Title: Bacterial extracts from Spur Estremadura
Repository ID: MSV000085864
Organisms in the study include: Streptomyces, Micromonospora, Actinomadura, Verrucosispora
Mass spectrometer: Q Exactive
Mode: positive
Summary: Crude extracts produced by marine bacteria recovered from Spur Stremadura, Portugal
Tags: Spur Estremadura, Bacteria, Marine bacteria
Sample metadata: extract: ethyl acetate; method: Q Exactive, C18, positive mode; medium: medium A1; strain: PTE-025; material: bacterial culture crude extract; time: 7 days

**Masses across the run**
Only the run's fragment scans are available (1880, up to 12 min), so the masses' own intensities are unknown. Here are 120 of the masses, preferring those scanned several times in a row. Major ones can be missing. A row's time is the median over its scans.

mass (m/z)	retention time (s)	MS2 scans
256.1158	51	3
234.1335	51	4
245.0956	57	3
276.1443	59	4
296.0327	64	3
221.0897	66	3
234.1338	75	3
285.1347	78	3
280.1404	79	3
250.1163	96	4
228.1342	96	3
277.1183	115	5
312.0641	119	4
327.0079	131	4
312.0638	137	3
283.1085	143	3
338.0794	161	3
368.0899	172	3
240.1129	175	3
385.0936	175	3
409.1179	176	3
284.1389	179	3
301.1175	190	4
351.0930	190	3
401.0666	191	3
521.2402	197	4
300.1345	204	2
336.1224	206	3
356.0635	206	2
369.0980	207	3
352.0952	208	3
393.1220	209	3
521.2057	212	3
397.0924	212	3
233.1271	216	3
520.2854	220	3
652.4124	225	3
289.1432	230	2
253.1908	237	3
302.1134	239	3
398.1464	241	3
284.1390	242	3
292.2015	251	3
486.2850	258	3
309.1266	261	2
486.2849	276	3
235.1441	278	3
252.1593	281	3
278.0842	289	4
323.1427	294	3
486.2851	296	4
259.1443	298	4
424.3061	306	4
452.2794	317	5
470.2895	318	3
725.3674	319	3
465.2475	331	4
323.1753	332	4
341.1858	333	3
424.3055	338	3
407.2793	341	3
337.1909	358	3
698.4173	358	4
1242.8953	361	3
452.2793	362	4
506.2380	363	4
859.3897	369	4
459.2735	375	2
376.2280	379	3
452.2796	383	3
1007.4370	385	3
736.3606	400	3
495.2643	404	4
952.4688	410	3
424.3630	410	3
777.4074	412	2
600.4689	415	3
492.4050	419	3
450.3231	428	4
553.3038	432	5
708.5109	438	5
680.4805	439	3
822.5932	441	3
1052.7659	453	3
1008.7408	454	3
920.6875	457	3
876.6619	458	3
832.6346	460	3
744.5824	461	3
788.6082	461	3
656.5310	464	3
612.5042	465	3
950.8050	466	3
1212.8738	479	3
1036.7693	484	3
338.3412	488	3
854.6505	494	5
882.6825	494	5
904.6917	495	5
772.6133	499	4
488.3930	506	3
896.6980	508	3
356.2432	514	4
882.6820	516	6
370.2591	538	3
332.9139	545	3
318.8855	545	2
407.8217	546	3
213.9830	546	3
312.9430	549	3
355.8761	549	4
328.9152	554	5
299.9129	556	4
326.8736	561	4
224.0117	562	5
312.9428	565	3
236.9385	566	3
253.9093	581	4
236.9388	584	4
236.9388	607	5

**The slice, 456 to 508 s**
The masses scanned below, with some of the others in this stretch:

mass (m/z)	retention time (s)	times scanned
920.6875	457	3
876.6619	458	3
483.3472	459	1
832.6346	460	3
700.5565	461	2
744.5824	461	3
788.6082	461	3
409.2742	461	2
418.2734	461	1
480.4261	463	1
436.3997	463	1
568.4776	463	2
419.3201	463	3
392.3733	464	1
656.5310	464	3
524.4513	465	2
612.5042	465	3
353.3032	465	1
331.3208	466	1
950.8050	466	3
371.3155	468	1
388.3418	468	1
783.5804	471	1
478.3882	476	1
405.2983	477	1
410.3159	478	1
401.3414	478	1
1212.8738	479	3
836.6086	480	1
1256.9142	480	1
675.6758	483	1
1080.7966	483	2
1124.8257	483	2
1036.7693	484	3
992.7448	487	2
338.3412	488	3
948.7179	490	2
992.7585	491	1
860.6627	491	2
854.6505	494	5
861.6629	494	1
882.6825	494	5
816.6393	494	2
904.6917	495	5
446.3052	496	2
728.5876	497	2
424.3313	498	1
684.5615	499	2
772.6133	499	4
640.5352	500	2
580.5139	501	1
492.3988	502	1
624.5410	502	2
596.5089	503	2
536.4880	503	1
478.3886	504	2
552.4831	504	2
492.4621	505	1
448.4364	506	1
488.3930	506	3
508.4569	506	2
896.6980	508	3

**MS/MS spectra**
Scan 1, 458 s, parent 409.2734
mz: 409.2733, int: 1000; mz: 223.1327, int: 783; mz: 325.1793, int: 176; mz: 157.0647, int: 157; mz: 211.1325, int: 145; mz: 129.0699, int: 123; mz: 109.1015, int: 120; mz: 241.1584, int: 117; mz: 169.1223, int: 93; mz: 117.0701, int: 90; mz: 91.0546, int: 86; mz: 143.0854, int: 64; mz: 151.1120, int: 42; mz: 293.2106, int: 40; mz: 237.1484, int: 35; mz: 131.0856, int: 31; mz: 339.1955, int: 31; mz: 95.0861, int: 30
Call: Composition C27H37O3+; not identified further. Confidence 0.98.
Peaks:
  m/z 409.2733 precursor
  m/z 325.1793 C21H25O3+ loss of C6H12
  m/z 293.2106 C18H29O3+
  m/z 241.1584 C17H21O+
  m/z 237.1484 C14H21O3+
  m/z 223.1327 C13H19O3+
  m/z 211.1325 C12H19O3+
  m/z 169.1223 C10H17O2+
  m/z 157.0647 C11H9O+
  m/z 151.1120 C10H15O+
  m/z 143.0854 C11H11+
  m/z 129.0699 C10H9+
  m/z 117.0701 C9H9+
  m/z 109.1015 C8H13+
  m/z 91.0546 C7H7+

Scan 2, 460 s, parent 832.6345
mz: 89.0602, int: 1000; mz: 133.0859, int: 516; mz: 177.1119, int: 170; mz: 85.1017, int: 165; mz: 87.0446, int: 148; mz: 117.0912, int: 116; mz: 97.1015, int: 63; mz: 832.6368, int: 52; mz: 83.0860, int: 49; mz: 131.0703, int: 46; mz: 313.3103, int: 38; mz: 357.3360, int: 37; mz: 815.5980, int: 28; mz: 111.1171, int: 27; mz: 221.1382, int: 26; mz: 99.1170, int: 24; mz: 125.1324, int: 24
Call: [M+NH4]+ of C42H86O14; a weak lead is CCCCCCCCCCCCCCCCOCCOCCOCCOCCOCCOCCOCCOCCOCCOCCOCCOCCOCCO or something close to it. Confidence 0.52. Class: Organooxygen compounds.
Peaks:
  m/z 832.6368 precursor
  m/z 177.1119 C8H17O4+
  m/z 133.0859 C6H13O3+
  m/z 131.0703 C6H11O3+
  m/z 117.0912 C6H13O2+
  m/z 97.1015 C7H13+
  m/z 89.0602 C4H9O2+
  m/z 87.0446 C4H7O2+
  m/z 85.1017 C6H13+
  m/z 83.0860 C6H11+

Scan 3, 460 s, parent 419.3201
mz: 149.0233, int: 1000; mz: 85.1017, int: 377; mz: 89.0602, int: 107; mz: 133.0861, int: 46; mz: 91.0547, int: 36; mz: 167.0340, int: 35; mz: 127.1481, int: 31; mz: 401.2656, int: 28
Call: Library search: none. Tentative formulas, best first: C23H47O4S+ 0.20. Low-mass fragments fit 89.0602 C4H9O2+, 85.1017 C6H13+.

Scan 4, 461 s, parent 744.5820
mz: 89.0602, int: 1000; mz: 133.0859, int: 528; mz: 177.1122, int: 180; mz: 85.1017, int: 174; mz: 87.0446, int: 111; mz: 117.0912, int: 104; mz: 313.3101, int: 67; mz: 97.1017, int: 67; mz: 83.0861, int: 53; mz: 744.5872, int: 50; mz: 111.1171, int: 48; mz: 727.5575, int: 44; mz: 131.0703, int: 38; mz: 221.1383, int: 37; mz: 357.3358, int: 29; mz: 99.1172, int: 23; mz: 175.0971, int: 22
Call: [M+NH4]+ of C38H78O12; a weak lead is CCCCCCCCCCCCCCCCOCCOCCOCCOCCOCCOCCOCCOCCOCCOCCOCCO or something close to it. Confidence 0.63. Class: Organooxygen compounds.
Peaks:
  m/z 744.5872 precursor
  m/z 727.5575 C38H79O12+ loss of NH3
  m/z 313.3101 C20H41O2+
  m/z 177.1122 C8H17O4+
  m/z 133.0859 C6H13O3+
  m/z 117.0912 C6H13O2+
  m/z 111.1171 C8H15+
  m/z 97.1017 C7H13+
  m/z 89.0602 C4H9O2+
  m/z 87.0446 C4H7O2+
  m/z 85.1017 C6H13+
  m/z 83.0861 C6H11+

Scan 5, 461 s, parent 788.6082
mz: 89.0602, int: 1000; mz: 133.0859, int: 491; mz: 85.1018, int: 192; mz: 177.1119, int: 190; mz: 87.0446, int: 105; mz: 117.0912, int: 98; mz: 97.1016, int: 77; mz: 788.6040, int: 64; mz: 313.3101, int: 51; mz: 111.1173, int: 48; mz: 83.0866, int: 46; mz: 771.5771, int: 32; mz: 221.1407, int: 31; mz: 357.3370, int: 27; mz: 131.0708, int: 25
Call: [M+NH4]+ of C40H82O13; a weak lead is CCCCCCCCCCCCCCCCOCCOCCOCCOCCOCCOCCOCCOCCOCCOCCOCCOCCO or something close to it. Confidence 0.52. Class: Organooxygen compounds.
Peaks:
  m/z 788.6040 precursor
  m/z 313.3101 C20H41O2+
  m/z 177.1119 C8H17O4+
  m/z 133.0859 C6H13O3+
  m/z 117.0912 C6H13O2+
  m/z 111.1173 C8H15+
  m/z 97.1016 C7H13+
  m/z 89.0602 C4H9O2+
  m/z 87.0446 C4H7O2+
  m/z 85.1018 C6H13+
  m/z 83.0866 C6H11+
Chance of each structure for C40H82O13 [M+NH4]+:
  CCCCCCCCCCCCCCCCOCCOCCOCCOCCOCCOCCOCCOCCOCCOCCOCCOCCO (0.38)
  CCCCCCCCC(CCCCCC)COCCOCCOCCOCCOCCOCCOCCOCCOCCOCCOCCOCCO (0.05)
  CCCCCCCCCCCCC(CC)COCCOCCOCCOCCOCCOCCOCCOCCOCCOCCOCCOCCO (0.04)
  something else (0.53)

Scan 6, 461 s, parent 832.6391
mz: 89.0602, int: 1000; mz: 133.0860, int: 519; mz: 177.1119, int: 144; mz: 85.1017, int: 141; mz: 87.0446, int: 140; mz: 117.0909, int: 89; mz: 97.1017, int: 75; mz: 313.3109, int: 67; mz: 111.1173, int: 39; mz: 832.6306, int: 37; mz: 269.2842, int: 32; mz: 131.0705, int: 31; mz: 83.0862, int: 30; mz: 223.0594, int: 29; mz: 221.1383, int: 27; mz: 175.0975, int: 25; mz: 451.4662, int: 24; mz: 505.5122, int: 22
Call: C42H90NO14+; most likely C42H86O14 as [M+NH4]+. No structure assigned. Confidence 0.95.
Peaks:
  m/z 832.6306 precursor
  m/z 313.3109 C20H41O2+
  m/z 177.1119 C8H17O4+
  m/z 133.0860 C6H13O3+
  m/z 117.0909 C6H13O2+
  m/z 97.1017 C7H13+
  m/z 89.0602 C4H9O2+
  m/z 87.0446 C4H7O2+
  m/z 85.1017 C6H13+

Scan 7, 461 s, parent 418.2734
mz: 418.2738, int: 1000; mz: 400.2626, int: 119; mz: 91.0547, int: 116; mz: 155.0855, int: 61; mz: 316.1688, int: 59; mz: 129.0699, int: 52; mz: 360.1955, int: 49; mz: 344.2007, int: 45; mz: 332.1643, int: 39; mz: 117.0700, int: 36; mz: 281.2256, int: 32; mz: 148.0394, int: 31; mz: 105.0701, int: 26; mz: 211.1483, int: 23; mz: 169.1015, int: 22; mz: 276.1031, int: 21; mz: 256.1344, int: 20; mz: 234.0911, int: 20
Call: Formula only (level 4): ion C28H36NO2+; adduct uncertain.
Peaks:
  m/z 418.2738 precursor
  m/z 400.2626 C28H34NO+ loss of H2O
  m/z 360.1955 C24H26NO2+ loss of C4H10
  m/z 344.2007 C24H26NO+ loss of C4H10O
  m/z 332.1643 C22H22NO2+ loss of C6H14
  m/z 316.1688 C22H22NO+
  m/z 281.2256 C21H29+
  m/z 276.1031 C18H14NO2+
  m/z 256.1344 C16H18NO2+
  m/z 234.0911 C16H12NO+
  m/z 211.1483 C16H19+
  m/z 169.1015 C13H13+
  m/z 155.0855 C12H11+
  m/z 148.0394 C8H6NO2+
  m/z 129.0699 C10H9+
  m/z 117.0700 C9H9+
  m/z 105.0701 C8H9+
  m/z 91.0547 C7H7+

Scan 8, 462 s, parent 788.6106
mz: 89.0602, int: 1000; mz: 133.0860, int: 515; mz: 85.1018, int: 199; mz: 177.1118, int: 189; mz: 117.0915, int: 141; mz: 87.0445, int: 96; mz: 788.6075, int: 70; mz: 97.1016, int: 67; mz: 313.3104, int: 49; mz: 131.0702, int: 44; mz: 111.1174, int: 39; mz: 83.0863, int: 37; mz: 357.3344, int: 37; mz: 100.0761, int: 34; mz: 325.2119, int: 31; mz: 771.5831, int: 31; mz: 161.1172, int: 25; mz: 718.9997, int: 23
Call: [M+NH4]+ of C40H82O13; a weak lead is CCCCCCCCCCCCCCCCOCCOCCOCCOCCOCCOCCOCCOCCOCCOCCOCCOCCO or something close to it. Confidence 0.52. Class: Organooxygen compounds.
Peaks:
  m/z 788.6075 precursor
  m/z 313.3104 C20H41O2+
  m/z 177.1118 C8H17O4+
  m/z 133.0860 C6H13O3+
  m/z 131.0702 C6H11O3+
  m/z 117.0915 C6H13O2+
  m/z 97.1016 C7H13+
  m/z 89.0602 C4H9O2+
  m/z 87.0445 C4H7O2+
  m/z 85.1018 C6H13+
Chance of each structure for C40H82O13 [M+NH4]+:
  CCCCCCCCCCCCCCCCOCCOCCOCCOCCOCCOCCOCCOCCOCCOCCOCCOCCO (0.38)
  CCCCCCCCC(CCCCCC)COCCOCCOCCOCCOCCOCCOCCOCCOCCOCCOCCOCCO (0.05)
  CCCCCCCCCCCCC(CC)COCCOCCOCCOCCOCCOCCOCCOCCOCCOCCOCCOCCO (0.04)
  something else (0.53)

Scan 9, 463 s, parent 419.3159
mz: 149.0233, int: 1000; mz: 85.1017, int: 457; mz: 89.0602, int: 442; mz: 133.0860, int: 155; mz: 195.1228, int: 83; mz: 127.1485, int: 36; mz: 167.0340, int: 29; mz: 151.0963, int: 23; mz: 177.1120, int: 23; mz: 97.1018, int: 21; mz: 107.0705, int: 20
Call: C26H43O4+; most likely C26H42O4 as [M+H]+. No structure assigned. Confidence 0.93.
Peaks:
  m/z 149.0233 C8H5O3+
  m/z 85.1017 C6H13+
Chance of each structure for C26H42O4 [M+H]+:
  Diisononyl phthalate, CC(C)CCCCCCOC(=O)c1ccccc1C(=O)OCCCCCCC(C)C (0.35)
  something else (0.65)

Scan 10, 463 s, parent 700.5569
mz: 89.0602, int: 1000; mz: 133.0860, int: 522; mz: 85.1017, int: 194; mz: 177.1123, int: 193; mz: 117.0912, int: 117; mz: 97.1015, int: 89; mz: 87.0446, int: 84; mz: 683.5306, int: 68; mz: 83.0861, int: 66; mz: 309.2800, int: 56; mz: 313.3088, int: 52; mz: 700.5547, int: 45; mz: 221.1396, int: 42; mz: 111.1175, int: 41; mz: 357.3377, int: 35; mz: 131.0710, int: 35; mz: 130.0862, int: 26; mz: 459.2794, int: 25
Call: [M+NH4]+ of C36H74O11; a weak lead is CCCCCCCCCCCCCCCCOCCOCCOCCOCCOCCOCCOCCOCCOCCOCCO or something close to it. Confidence 0.50. Class: Organooxygen compounds.
Peaks:
  m/z 700.5547 precursor
  m/z 683.5306 C36H75O11+ loss of NH3
  m/z 313.3088 C20H41O2+
  m/z 309.2800 C20H37O2+
  m/z 221.1396 C10H21O5+
  m/z 177.1123 C8H17O4+
  m/z 133.0860 C6H13O3+
  m/z 117.0912 C6H13O2+
  m/z 111.1175 C8H15+
  m/z 97.1015 C7H13+
  m/z 89.0602 C4H9O2+
  m/z 87.0446 C4H7O2+
  m/z 85.1017 C6H13+
  m/z 83.0861 C6H11+

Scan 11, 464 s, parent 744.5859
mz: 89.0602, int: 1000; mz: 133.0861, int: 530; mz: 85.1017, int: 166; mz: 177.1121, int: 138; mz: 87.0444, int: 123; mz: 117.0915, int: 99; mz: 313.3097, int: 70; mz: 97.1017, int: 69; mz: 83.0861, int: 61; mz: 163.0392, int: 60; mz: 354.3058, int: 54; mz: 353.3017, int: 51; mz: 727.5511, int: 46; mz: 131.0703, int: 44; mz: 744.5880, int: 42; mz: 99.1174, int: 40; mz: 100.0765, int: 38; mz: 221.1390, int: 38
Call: [M+NH4]+ of C38H78O12; a weak lead is CCCCCCCCCCCCCCCCOCCOCCOCCOCCOCCOCCOCCOCCOCCOCCOCCO or something close to it. Confidence 0.62. Class: Organooxygen compounds.
Peaks:
  m/z 744.5880 precursor
  m/z 313.3097 C20H41O2+
  m/z 177.1121 C8H17O4+
  m/z 163.0392 C9H7O3+
  m/z 133.0861 C6H13O3+
  m/z 131.0703 C6H11O3+
  m/z 117.0915 C6H13O2+
  m/z 99.1174 C7H15+
  m/z 97.1017 C7H13+
  m/z 89.0602 C4H9O2+
  m/z 87.0444 C4H7O2+
  m/z 85.1017 C6H13+
  m/z 83.0861 C6H11+

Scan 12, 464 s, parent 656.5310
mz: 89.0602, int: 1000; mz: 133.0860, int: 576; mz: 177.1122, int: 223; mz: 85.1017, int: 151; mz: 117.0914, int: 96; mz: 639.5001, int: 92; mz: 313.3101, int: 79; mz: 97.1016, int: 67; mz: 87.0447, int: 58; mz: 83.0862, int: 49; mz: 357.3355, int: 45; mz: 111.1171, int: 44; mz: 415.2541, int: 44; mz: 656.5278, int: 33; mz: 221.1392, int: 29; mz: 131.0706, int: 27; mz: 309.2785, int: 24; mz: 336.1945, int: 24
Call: [M+NH4]+ of C34H70O10; a weak lead is CCCCCCCCCCCCCCCCOCCOCCOCCOCCOCCOCCOCCOCCOCCO or something close to it. Confidence 0.67.
Peaks:
  m/z 656.5278 precursor
  m/z 415.2541 C18H39O10+
  m/z 357.3355 C22H45O3+
  m/z 313.3101 C20H41O2+
  m/z 117.0914 C6H13O2+
  m/z 111.1171 C8H15+
  m/z 97.1016 C7H13+
  m/z 87.0447 C4H7O2+
  m/z 85.1017 C6H13+
  m/z 83.0862 C6H11+

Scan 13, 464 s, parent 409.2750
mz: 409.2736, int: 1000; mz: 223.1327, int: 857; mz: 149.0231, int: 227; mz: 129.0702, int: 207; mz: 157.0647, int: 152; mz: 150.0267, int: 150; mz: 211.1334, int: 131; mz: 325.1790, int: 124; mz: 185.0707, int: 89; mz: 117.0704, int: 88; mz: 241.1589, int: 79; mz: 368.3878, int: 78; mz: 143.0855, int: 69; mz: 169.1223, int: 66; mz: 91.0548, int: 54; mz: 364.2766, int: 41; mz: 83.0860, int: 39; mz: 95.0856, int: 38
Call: Composition C27H37O3+; not identified further. Confidence 0.98.
Peaks:
  m/z 409.2736 precursor
  m/z 325.1790 C21H25O3+ loss of C6H12
  m/z 241.1589 C17H21O+
  m/z 223.1327 C13H19O3+
  m/z 211.1334 C12H19O3+
  m/z 169.1223 C10H17O2+
  m/z 157.0647 C11H9O+
  m/z 149.0231 C8H5O3+
  m/z 143.0855 C11H11+
  m/z 129.0702 C10H9+
  m/z 117.0704 C9H9+
  m/z 95.0856 C7H11+
  m/z 91.0548 C7H7+
  m/z 83.0860 C6H11+

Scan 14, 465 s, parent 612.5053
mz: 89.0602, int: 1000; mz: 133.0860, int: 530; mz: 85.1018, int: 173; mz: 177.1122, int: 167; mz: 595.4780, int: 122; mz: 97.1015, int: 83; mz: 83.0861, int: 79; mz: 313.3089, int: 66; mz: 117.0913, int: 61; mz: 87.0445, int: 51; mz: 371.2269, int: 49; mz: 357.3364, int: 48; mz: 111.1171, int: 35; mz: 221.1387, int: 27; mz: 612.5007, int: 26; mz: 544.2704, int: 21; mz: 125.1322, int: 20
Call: [M+NH4]+ of C32H66O9; a weak lead is CCCCCCCCCCCCCCCCOCCOCCOCCOCCOCCOCCOCCOCCO or something close to it. Confidence 0.54.
Peaks:
  m/z 612.5007 precursor
  m/z 595.4780 C32H67O9+ loss of NH3
  m/z 371.2269 C16H35O9+
  m/z 313.3089 C20H41O2+
  m/z 117.0913 C6H13O2+
  m/z 97.1015 C7H13+
  m/z 87.0445 C4H7O2+
  m/z 85.1018 C6H13+
  m/z 83.0861 C6H11+

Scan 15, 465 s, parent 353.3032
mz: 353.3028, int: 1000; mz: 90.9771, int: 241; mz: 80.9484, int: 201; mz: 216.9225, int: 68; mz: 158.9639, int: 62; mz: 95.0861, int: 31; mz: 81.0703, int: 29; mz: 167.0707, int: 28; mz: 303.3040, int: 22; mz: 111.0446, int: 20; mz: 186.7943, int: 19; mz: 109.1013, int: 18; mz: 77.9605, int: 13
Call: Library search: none. No formula scored well. Low-mass fragments fit 111.0446 C6H7O2+, 109.1013 C8H13+, 95.0861 C7H11+, 81.0703 C6H9+.

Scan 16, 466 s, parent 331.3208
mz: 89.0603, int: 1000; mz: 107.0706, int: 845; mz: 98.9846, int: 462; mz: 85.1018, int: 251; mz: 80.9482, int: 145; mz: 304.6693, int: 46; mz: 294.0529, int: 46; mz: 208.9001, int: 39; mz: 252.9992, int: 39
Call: C20H43O3+; most likely C20H42O3 as [M+H]+. No structure assigned. Confidence 0.98.
Peaks:
  m/z 107.0706 C4H11O3+
  m/z 85.1018 C6H13+
Chance of each structure for C20H42O3 [M+H]+:
  2-(2-hexadecoxyethoxy)ethanol, CCCCCCCCCCCCCCCCOCCOCCO (0.46)
  1-O-hexadecyl-2-O-methyl-glycerol, CCCCCCCCCCCCCCCCOCC(CO)OC (0.06)
  something else (0.48)

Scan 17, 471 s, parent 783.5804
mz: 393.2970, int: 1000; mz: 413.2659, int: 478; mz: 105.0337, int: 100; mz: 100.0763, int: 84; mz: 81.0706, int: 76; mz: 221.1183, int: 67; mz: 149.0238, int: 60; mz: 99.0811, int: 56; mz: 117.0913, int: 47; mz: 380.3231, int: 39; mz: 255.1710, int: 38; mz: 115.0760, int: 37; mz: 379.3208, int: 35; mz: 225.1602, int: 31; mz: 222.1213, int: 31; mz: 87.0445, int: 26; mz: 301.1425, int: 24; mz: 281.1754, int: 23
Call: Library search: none. No formula scored well. Low-mass fragments fit 100.0763 C5H10NO+, 99.0811 C6H11O+, 81.0706 C6H9+.

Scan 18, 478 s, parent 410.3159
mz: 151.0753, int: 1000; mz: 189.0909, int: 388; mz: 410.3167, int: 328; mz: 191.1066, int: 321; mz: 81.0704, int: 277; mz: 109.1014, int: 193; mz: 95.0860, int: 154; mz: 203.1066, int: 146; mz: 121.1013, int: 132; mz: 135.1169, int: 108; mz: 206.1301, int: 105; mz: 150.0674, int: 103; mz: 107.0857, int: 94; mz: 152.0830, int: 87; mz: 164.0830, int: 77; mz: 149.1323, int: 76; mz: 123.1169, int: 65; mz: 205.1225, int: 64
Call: Precursor ion composition C28H42O2+; no structure assigned.
Peaks:
  m/z 410.3167 precursor
  m/z 206.1301 C13H18O2+•
  m/z 205.1225 C13H17O2+
  m/z 203.1066 C13H15O2+
  m/z 191.1066 C12H15O2+
  m/z 189.0909 C12H13O2+
  m/z 151.0753 C9H11O2+
  m/z 150.0674 C9H10O2+•
  m/z 149.1323 C11H17+
  m/z 135.1169 C10H15+
  m/z 123.1169 C9H15+
  m/z 121.1013 C9H13+
  m/z 109.1014 C8H13+
  m/z 107.0857 C8H11+
  m/z 95.0860 C7H11+
  m/z 81.0704 C6H9+

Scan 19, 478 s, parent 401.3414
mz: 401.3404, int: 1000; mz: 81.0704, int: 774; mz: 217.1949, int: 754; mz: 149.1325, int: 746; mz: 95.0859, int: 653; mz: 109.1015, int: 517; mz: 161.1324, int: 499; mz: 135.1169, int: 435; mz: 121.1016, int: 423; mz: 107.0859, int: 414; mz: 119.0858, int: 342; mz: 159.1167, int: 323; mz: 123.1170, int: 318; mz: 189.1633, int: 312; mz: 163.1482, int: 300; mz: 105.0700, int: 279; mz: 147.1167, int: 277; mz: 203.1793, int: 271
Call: Composition C27H45O2+; not identified further. Confidence 1.00. Class: Steroids and steroid derivatives.
Peaks:
  m/z 401.3404 precursor
  m/z 217.1949 C16H25+
  m/z 203.1793 C15H23+
  m/z 189.1633 C14H21+
  m/z 163.1482 C12H19+
  m/z 161.1324 C12H17+
  m/z 159.1167 C12H15+
  m/z 149.1325 C11H17+
  m/z 147.1167 C11H15+
  m/z 135.1169 C10H15+
  m/z 123.1170 C9H15+
  m/z 121.1016 C9H13+
  m/z 119.0858 C9H11+
  m/z 109.1015 C8H13+
  m/z 107.0859 C8H11+
  m/z 105.0700 C8H9+
  m/z 95.0859 C7H11+
  m/z 81.0704 C6H9+
Chance of each structure for C27H46O3 [M+H-H2O]+:
  3beta-Hydroxy-5beta-cholestan-26-oic acid, CC(CCCC(C)C1CCC2C3CCC4CC(O)CCC4(C)C3CCC12C)C(=O)O (0.26)
  CC(CCCC(C)C1CCC2C3CCC4CCCC(O)C4(C)C3CCC12C)C(=O)O (0.04)
  CCC1CC2C3CCC(C(C)CC(C)C(=O)O)C3(C)CCC2C2(C)CCC(O)CC12 (0.03)
  something else (0.67)

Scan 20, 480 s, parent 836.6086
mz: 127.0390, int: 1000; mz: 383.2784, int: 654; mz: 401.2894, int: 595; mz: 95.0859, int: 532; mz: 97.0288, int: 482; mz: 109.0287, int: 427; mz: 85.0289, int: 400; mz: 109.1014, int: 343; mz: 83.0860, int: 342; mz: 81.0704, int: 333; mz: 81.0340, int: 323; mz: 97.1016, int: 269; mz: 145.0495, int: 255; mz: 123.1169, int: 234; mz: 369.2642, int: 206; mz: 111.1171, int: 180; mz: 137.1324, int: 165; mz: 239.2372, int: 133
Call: C44H86NO13+; most likely C44H82O13 as [M+NH4]+. No structure assigned. Confidence 0.72. Class: Saccharolipids.
Peaks:
  m/z 401.2894 C22H41O6+
  m/z 383.2784 C22H39O5+
  m/z 369.2642 C21H37O5+
  m/z 239.2372 C16H31O+
  m/z 145.0495 C6H9O4+
  m/z 137.1324 C10H17+
  m/z 127.0390 C6H7O3+
  m/z 123.1169 C9H15+
  m/z 111.1171 C8H15+
  m/z 109.1014 C8H13+
  m/z 109.0287 C6H5O2+
  m/z 97.1016 C7H13+
  m/z 97.0288 C5H5O2+
  m/z 95.0859 C7H11+
  m/z 85.0289 C4H5O2+
  m/z 83.0860 C6H11+
  m/z 81.0704 C6H9+
  m/z 81.0340 C5H5O+
Chance of each structure for C44H82O13 [M+NH4]+:
  alpha,alpha'-Trehalose 6,6'-dipalmitate, CCCCCCCCCCCCCCCC(=O)OCC1OC(OC2OC(COC(=O)CCCCCCCCCCCCCCC)C(O)C(O)C2O)C(O)C(O)C1O (0.10)
  CCCCCCCCCCCCCCCC(=O)OCC1OC(CO)(OC2OC(CO)C(O)C(O)C2O)C(O)C1OC(=O)CCCCCCCCCCCCCCC (0.04)
  CCCCCCCCCCCCCCCC(=O)OCC1OC(COC(=O)CCCCCCCCCCCCCCC)(OC2OC(CO)C(O)C(O)C2O)C(O)C1O (0.03)
  something else (0.83)

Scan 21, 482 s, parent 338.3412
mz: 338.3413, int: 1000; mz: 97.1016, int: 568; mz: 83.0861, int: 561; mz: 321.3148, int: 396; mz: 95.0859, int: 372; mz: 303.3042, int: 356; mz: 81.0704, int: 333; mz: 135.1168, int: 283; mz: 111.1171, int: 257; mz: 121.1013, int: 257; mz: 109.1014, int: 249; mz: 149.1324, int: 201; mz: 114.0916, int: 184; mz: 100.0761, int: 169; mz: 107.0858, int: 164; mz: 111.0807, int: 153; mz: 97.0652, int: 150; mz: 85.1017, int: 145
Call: Composition C22H44NO+; not identified further. Possibly formed in the source. Confidence 1.00.
Peaks:
  m/z 338.3413 precursor
  m/z 321.3148 C22H41O+ loss of NH3
  m/z 303.3042 C22H39+ loss of H2O + NH3
  m/z 149.1324 C11H17+
  m/z 135.1168 C10H15+
  m/z 121.1013 C9H13+
  m/z 114.0916 C6H12NO+
  m/z 111.1171 C8H15+
  m/z 111.0807 C7H11O+
  m/z 109.1014 C8H13+
  m/z 107.0858 C8H11+
  m/z 100.0761 C5H10NO+
  m/z 97.1016 C7H13+
  m/z 97.0652 C6H9O+
  m/z 95.0859 C7H11+
  m/z 85.1017 C6H13+
  m/z 83.0861 C6H11+
  m/z 81.0704 C6H9+

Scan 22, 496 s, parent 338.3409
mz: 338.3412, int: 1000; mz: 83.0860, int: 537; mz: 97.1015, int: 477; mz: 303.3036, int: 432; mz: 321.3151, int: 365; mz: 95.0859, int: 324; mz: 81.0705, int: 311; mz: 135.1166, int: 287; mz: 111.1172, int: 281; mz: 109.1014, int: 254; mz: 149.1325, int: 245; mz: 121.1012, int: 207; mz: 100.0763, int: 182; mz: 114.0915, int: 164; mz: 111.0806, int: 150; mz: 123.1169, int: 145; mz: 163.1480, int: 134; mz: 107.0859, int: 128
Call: C22H44NO+; most likely C22H43NO as [M+H]+. No structure assigned. Confidence 0.95. Class: Fatty Acyls.
Peaks:
  m/z 338.3412 precursor
  m/z 321.3151 C22H41O+ loss of NH3
  m/z 303.3036 C22H39+ loss of H2O + NH3
  m/z 163.1480 C12H19+
  m/z 149.1325 C11H17+
  m/z 135.1166 C10H15+
  m/z 123.1169 C9H15+
  m/z 121.1012 C9H13+
  m/z 114.0915 C6H12NO+
  m/z 111.1172 C8H15+
  m/z 111.0806 C7H11O+
  m/z 109.1014 C8H13+
  m/z 107.0859 C8H11+
  m/z 100.0763 C5H10NO+
  m/z 97.1015 C7H13+
  m/z 95.0859 C7H11+
  m/z 83.0860 C6H11+
  m/z 81.0705 C6H9+

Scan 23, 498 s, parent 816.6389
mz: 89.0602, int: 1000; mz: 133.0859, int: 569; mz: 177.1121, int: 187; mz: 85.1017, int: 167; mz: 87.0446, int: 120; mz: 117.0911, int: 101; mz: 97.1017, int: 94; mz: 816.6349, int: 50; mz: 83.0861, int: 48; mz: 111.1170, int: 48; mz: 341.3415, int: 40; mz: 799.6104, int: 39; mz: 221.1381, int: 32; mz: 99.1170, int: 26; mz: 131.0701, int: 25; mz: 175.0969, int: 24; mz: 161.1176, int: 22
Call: C42H90NO13+; most likely C42H86O13 as [M+NH4]+. No structure assigned. Confidence 0.97. Class: Organooxygen compounds.
Peaks:
  m/z 816.6349 precursor
  m/z 341.3415 C22H45O2+
  m/z 177.1121 C8H17O4+
  m/z 133.0859 C6H13O3+
  m/z 117.0911 C6H13O2+
  m/z 111.1170 C8H15+
  m/z 97.1017 C7H13+
  m/z 89.0602 C4H9O2+
  m/z 87.0446 C4H7O2+
  m/z 85.1017 C6H13+
  m/z 83.0861 C6H11+

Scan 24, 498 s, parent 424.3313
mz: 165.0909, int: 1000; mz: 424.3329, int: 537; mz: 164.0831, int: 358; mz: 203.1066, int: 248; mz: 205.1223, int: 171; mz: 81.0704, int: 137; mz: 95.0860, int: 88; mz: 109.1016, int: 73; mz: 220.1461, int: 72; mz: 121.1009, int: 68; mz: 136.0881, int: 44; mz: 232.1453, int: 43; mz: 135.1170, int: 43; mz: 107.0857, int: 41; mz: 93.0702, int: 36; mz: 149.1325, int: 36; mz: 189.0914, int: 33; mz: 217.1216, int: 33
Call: The ion is best explained as C29H44O2+.
Peaks:
  m/z 424.3329 precursor
  m/z 205.1223 C13H17O2+
  m/z 203.1066 C13H15O2+
  m/z 165.0909 C10H13O2+
  m/z 164.0831 C10H12O2+•
  m/z 135.1170 C10H15+
  m/z 121.1009 C9H13+
  m/z 109.1016 C8H13+
  m/z 107.0857 C8H11+
  m/z 95.0860 C7H11+
  m/z 81.0704 C6H9+

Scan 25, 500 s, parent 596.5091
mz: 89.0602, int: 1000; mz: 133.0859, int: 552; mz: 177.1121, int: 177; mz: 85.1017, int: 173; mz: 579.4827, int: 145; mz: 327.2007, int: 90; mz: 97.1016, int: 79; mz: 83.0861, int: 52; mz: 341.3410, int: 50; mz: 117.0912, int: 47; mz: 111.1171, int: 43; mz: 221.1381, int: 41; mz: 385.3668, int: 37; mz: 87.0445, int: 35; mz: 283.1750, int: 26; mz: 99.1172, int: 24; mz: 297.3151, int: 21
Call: C32H70NO8+; most likely C32H66O8 as [M+NH4]+. No structure assigned. Confidence 0.97. Class: Organooxygen compounds.
Peaks:
  m/z 579.4827 C32H67O8+ loss of NH3
  m/z 327.2007 C14H31O8+
  m/z 117.0912 C6H13O2+
  m/z 111.1171 C8H15+
  m/z 97.1016 C7H13+
  m/z 85.1017 C6H13+
  m/z 83.0861 C6H11+
Chance of each structure for C32H66O8 [M+NH4]+:
  CCCCCCCCCCCCCCCCCCOCCOCCOCCOCCOCCOCCOCCO (0.51)
  something else (0.49)

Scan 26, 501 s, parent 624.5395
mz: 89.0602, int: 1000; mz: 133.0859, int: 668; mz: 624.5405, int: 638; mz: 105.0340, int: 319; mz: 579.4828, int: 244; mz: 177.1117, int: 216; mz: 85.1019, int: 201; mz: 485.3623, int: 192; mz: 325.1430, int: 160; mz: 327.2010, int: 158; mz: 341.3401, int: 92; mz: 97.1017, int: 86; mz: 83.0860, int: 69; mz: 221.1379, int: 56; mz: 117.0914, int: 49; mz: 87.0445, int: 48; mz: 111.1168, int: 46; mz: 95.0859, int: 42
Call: C34H74NO8+; most likely C34H70O8 as [M+NH4]+. No structure assigned. Confidence 0.93. Class: Organooxygen compounds.
Peaks:
  m/z 624.5405 precursor
  m/z 579.4828 C32H67O8+ loss of C2H7N
  m/z 341.3401 C22H45O2+
  m/z 327.2010 C14H31O8+
  m/z 117.0914 C6H13O2+
  m/z 111.1168 C8H15+
  m/z 105.0340 C7H5O+
  m/z 97.1017 C7H13+
  m/z 95.0859 C7H11+
  m/z 87.0445 C4H7O2+
  m/z 85.1019 C6H13+
  m/z 83.0860 C6H11+
Chance of each structure for C34H70O8 [M+NH4]+:
  CCCCCCCCCCCCCCCCCCCCOCCOCCOCCOCCOCCOCCOCCO (in silico) (0.16)
  CC(C)CCCC(C)CCCC(C)CCCC(C)CCOCCOCCOCCOCCOCCOCCOCCO (0.06)
  something else (0.78)

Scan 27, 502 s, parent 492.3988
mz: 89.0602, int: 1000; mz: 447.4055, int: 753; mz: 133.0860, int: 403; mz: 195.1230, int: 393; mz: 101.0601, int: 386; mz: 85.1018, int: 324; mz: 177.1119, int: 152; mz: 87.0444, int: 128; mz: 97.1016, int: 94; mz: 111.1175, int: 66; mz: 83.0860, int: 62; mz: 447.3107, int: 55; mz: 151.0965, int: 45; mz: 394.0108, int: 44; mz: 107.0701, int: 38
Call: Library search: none. No formula scored well. Low-mass fragments fit 111.1175 C8H15+, 101.0601 C5H9O2+, 97.1016 C7H13+, 89.0602 C4H9O2+, 87.0444 C4H7O2+, 85.1018 C6H13+, 83.0860 C6H11+.

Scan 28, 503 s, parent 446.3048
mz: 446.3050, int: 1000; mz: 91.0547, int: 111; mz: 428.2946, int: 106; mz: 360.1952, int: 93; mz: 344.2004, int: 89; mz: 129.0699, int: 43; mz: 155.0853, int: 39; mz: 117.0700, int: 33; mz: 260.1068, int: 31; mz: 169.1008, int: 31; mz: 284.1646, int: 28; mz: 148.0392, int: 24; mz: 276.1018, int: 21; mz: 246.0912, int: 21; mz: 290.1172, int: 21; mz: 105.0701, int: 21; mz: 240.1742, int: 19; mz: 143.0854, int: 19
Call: C30H40NO2+; most likely C30H39NO2 as [M+H]+. No structure assigned. Confidence 0.81.
Peaks:
  m/z 446.3050 precursor
  m/z 428.2946 C30H38NO+ loss of H2O
  m/z 360.1952 C24H26NO2+ loss of C6H14
  m/z 344.2004 C24H26NO+
  m/z 290.1172 C19H16NO2+
  m/z 284.1646 C18H22NO2+
  m/z 276.1018 C18H14NO2+
  m/z 260.1068 C18H14NO+
  m/z 246.0912 C17H12NO+
  m/z 240.1742 C17H22N+
  m/z 169.1008 C13H13+
  m/z 155.0853 C12H11+
  m/z 148.0392 C8H6NO2+
  m/z 143.0854 C11H11+
  m/z 129.0699 C10H9+
  m/z 117.0700 C9H9+
  m/z 105.0701 C8H9+
  m/z 91.0547 C7H7+

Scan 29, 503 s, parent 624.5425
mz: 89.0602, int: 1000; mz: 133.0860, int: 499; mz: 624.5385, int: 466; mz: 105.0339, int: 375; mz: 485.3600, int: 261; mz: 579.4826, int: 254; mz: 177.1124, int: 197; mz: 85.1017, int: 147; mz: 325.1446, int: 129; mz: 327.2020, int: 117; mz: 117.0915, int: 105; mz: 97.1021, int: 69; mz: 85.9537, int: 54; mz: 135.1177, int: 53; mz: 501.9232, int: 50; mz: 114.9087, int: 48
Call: C34H74NO8+; most likely C34H70O8 as [M+NH4]+. No structure assigned. Confidence 0.92.
Peaks:
  m/z 624.5385 precursor
  m/z 579.4826 C32H67O8+ loss of C2H7N
  m/z 327.2020 C14H31O8+
  m/z 135.1177 C10H15+
  m/z 117.0915 C6H13O2+
  m/z 105.0339 C7H5O+
  m/z 97.1021 C7H13+
  m/z 85.1017 C6H13+
Chance of each structure for C34H70O8 [M+NH4]+:
  CCCCCCCCCCCCCCCCCCCCOCCOCCOCCOCCOCCOCCOCCO (in silico) (0.16)
  CC(C)CCCC(C)CCCC(C)CCCC(C)CCOCCOCCOCCOCCOCCOCCOCCO (0.06)
  something else (0.78)

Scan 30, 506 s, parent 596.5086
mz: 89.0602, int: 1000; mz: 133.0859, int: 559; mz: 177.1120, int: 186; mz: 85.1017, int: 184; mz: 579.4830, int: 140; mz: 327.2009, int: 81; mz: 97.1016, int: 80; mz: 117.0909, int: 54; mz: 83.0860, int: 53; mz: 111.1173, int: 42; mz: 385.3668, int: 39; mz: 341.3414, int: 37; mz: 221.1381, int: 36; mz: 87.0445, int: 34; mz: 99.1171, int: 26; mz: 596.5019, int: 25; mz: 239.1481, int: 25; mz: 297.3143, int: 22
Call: C32H70NO8+; most likely C32H66O8 as [M+NH4]+. No structure assigned. Confidence 0.97. Class: Organooxygen compounds.
Peaks:
  m/z 579.4830 C32H67O8+ loss of NH3
  m/z 327.2009 C14H31O8+
  m/z 117.0909 C6H13O2+
  m/z 111.1173 C8H15+
  m/z 97.1016 C7H13+
  m/z 85.1017 C6H13+
  m/z 83.0860 C6H11+
Chance of each structure for C32H66O8 [M+NH4]+:
  CCCCCCCCCCCCCCCCCCOCCOCCOCCOCCOCCOCCOCCO (0.51)
  something else (0.49)

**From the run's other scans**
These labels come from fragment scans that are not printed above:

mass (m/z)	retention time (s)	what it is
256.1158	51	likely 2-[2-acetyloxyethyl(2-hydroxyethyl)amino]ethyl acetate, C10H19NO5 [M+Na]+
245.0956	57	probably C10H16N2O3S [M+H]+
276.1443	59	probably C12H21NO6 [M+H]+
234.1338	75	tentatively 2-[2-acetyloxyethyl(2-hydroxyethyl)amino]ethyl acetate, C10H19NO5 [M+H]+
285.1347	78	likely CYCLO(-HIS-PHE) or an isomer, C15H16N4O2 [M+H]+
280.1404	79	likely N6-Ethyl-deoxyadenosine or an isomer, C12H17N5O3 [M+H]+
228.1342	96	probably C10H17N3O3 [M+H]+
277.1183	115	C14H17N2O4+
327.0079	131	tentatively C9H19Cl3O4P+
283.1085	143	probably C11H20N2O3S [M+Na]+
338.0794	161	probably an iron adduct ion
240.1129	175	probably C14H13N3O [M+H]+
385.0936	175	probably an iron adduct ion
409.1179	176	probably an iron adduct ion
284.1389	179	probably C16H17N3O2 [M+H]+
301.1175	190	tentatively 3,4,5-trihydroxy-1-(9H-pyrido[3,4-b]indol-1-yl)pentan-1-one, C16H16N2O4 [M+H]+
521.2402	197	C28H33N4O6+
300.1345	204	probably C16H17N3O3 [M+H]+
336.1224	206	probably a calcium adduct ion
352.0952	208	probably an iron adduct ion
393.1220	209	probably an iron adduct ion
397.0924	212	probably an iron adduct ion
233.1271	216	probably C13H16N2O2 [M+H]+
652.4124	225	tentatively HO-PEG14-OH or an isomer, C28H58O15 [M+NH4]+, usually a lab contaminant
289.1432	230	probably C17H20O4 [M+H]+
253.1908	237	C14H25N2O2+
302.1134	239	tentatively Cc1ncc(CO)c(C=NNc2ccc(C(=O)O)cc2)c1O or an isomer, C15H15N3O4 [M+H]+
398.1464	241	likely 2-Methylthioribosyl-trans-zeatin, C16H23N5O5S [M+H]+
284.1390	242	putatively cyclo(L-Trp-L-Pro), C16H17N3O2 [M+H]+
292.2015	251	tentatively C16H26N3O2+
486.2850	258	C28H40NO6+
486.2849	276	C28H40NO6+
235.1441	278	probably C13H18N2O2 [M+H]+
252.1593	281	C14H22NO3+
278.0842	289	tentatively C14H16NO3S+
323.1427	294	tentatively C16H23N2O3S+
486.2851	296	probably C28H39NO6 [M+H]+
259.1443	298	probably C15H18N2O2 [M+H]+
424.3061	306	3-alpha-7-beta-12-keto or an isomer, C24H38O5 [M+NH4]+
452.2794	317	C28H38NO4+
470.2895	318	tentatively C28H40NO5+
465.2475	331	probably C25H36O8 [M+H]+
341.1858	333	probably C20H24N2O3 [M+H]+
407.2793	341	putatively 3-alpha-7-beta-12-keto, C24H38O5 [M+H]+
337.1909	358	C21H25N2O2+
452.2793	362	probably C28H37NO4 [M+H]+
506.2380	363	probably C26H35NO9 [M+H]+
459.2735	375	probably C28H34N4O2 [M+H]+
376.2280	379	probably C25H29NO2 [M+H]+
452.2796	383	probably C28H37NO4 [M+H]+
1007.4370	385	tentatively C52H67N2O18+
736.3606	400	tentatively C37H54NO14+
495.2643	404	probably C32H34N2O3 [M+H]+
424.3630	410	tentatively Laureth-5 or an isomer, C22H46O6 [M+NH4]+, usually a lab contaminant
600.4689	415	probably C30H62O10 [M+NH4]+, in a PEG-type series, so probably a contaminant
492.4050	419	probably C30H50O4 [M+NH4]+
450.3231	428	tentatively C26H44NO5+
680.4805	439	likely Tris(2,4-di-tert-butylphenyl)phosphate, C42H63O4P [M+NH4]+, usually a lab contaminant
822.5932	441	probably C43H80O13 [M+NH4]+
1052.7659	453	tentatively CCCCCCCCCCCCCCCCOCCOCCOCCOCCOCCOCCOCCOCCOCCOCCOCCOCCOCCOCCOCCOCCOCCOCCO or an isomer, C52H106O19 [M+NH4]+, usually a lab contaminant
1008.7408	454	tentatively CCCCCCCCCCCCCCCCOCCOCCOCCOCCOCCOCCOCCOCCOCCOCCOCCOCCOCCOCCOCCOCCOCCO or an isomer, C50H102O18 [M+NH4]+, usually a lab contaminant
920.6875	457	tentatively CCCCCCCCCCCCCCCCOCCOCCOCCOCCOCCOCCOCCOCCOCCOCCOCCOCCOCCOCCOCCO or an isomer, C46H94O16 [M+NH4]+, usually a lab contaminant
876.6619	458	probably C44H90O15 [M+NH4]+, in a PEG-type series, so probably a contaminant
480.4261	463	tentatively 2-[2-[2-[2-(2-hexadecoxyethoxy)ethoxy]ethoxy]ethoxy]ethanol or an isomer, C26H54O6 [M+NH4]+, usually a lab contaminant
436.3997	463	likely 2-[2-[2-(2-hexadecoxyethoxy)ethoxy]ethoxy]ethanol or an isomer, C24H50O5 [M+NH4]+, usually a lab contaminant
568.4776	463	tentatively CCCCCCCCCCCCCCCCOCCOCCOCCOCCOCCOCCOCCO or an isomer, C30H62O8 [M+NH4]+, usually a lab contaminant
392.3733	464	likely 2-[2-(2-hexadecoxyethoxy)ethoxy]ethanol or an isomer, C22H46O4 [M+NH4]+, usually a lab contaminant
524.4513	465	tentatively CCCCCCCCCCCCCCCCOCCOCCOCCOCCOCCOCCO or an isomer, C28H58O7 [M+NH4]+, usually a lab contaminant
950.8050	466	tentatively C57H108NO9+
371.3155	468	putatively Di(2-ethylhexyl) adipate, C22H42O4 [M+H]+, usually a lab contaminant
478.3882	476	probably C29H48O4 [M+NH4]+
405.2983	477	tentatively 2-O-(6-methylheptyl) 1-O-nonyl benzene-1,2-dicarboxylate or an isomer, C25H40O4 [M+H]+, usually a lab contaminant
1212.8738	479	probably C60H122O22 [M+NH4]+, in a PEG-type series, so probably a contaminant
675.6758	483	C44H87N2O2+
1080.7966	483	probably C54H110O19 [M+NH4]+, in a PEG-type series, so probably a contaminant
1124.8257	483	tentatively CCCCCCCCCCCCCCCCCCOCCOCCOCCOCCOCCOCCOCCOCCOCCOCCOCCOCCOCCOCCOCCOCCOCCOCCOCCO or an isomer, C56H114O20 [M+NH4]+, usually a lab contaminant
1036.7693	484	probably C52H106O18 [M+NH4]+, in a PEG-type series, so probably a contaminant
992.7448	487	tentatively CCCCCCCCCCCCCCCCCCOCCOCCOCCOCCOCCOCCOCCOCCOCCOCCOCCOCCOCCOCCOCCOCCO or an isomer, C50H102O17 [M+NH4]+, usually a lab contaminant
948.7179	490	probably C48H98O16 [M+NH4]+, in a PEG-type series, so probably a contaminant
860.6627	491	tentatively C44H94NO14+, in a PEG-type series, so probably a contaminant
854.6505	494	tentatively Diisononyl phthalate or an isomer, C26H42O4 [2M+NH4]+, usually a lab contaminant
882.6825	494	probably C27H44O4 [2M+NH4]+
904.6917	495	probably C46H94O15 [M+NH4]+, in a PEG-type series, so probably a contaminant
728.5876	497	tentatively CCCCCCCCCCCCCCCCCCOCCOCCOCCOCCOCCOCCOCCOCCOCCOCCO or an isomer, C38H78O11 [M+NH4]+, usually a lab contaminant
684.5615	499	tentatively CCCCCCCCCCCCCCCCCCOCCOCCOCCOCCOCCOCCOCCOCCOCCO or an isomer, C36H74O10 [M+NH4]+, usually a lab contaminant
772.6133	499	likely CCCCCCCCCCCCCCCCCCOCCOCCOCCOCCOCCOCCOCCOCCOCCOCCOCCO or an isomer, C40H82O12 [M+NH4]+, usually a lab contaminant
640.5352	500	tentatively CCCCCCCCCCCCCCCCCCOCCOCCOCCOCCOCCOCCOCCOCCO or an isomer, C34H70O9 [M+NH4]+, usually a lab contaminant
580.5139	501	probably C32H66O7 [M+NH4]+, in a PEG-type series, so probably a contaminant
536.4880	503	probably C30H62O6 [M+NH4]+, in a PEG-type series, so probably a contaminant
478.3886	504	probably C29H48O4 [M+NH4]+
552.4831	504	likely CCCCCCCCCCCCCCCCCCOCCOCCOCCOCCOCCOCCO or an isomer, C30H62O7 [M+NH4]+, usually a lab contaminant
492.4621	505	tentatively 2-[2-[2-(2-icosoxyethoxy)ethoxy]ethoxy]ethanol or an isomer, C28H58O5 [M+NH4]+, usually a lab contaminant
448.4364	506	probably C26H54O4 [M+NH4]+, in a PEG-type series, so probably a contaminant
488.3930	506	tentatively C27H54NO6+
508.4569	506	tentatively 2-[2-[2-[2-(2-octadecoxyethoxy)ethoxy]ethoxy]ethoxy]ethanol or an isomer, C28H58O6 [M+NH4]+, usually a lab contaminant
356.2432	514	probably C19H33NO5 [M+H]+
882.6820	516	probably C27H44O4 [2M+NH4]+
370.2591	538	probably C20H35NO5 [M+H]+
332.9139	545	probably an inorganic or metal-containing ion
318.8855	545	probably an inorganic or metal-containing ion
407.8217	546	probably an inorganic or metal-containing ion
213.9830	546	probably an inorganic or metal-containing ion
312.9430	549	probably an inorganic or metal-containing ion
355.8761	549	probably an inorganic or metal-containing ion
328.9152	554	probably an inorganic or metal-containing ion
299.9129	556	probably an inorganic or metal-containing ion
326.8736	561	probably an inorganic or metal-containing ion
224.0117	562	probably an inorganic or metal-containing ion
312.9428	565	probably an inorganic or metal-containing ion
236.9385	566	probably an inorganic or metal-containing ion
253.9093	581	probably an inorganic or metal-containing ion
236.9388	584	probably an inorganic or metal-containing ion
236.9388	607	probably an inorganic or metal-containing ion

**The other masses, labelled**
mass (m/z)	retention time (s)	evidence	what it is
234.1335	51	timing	probably [M+H]+ of the molecule that gives 256.1158 (C10H19NO5)
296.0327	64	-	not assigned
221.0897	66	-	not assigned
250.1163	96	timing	probably [M+Na]+ of the molecule that gives 228.1342 (C10H17N3O3)
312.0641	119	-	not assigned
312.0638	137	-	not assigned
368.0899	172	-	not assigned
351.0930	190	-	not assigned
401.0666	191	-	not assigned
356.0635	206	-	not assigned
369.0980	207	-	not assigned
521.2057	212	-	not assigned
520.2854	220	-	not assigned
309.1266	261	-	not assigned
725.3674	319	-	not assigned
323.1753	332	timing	probably [M+H-H2O]+ of the molecule that gives 341.1858 (C20H24N2O3)
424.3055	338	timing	probably [M+NH4]+ of the molecule that gives 407.2793 (putatively 3-alpha-7-beta-12-keto)
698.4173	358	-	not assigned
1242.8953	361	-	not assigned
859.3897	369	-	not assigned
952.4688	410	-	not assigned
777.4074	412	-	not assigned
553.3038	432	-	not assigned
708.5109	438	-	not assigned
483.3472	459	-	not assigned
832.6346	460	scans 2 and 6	tentatively CCCCCCCCCCCCCCCCOCCOCCOCCOCCOCCOCCOCCOCCOCCOCCOCCOCCOCCO or an isomer, C42H86O14 [M+NH4]+, usually a lab contaminant
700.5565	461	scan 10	tentatively CCCCCCCCCCCCCCCCOCCOCCOCCOCCOCCOCCOCCOCCOCCOCCO or an isomer, C36H74O11 [M+NH4]+, usually a lab contaminant
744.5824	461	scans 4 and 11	tentatively CCCCCCCCCCCCCCCCOCCOCCOCCOCCOCCOCCOCCOCCOCCOCCOCCO or an isomer, C38H78O12 [M+NH4]+, usually a lab contaminant
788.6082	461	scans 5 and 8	tentatively CCCCCCCCCCCCCCCCOCCOCCOCCOCCOCCOCCOCCOCCOCCOCCOCCOCCO or an isomer, C40H82O13 [M+NH4]+, usually a lab contaminant
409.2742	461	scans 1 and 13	C27H37O3+
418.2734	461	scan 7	C28H36NO2+
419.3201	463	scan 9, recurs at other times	probably C26H42O4 [M+H]+ (perhaps background, or a peak's tail)
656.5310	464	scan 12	tentatively CCCCCCCCCCCCCCCCOCCOCCOCCOCCOCCOCCOCCOCCOCCO or an isomer, C34H70O10 [M+NH4]+, usually a lab contaminant
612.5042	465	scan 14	tentatively CCCCCCCCCCCCCCCCOCCOCCOCCOCCOCCOCCOCCOCCO or an isomer, C32H66O9 [M+NH4]+, usually a lab contaminant
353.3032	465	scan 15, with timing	probably [M+Na]+ of the molecule that gives 331.3208 (C20H42O3)
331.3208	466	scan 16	probably C20H42O3 [M+H]+
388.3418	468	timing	probably [M+NH4]+ of the molecule that gives 371.3155 (putatively Di(2-ethylhexyl) adipate), usually a lab contaminant
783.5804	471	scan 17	not assigned
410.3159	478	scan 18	C28H42O2+
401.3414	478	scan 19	C27H45O2+
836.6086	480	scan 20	probably C44H82O13 [M+NH4]+
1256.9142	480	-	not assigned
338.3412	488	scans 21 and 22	probably C22H43NO [M+H]+
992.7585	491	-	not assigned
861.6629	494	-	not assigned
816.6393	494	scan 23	probably C42H86O13 [M+NH4]+, in a PEG-type series, so probably a contaminant
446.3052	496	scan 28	probably C30H39NO2 [M+H]+
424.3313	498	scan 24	C29H44O2+
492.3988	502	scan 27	not assigned
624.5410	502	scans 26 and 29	probably C34H70O8 [M+NH4]+, in a PEG-type series, so probably a contaminant
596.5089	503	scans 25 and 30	probably C32H66O8 [M+NH4]+, in a PEG-type series, so probably a contaminant
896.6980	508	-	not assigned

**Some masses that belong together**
- At 51 s, 2 masses probably come from one molecule, likely 2-[2-acetyloxyethyl(2-hydroxyethyl)amino]ethyl acetate (C10H19NO5): 256.1158 [M+Na]+ and 234.1335 [M+H]+.
- At 96 s, 2 masses probably come from one molecule, C10H17N3O3: 228.1342 [M+H]+ and 250.1163 [M+Na]+.
- At 333 s, 2 masses probably come from one molecule, C20H24N2O3: 341.1858 [M+H]+ and 323.1753 [M+H-H2O]+.
- At 341 s, 2 masses probably come from one molecule, putatively 3-alpha-7-beta-12-keto (C24H38O5): 407.2793 [M+H]+ and 424.3055 [M+NH4]+.
- At 466 s, 2 masses probably come from one molecule, C20H42O3: 331.3208 [M+H]+ and 353.3032 [M+Na]+.
- At 468 s, 2 masses probably come from one molecule, putatively Di(2-ethylhexyl) adipate (C22H42O4), usually a lab contaminant: 371.3155 [M+H]+ and 388.3418 [M+NH4]+.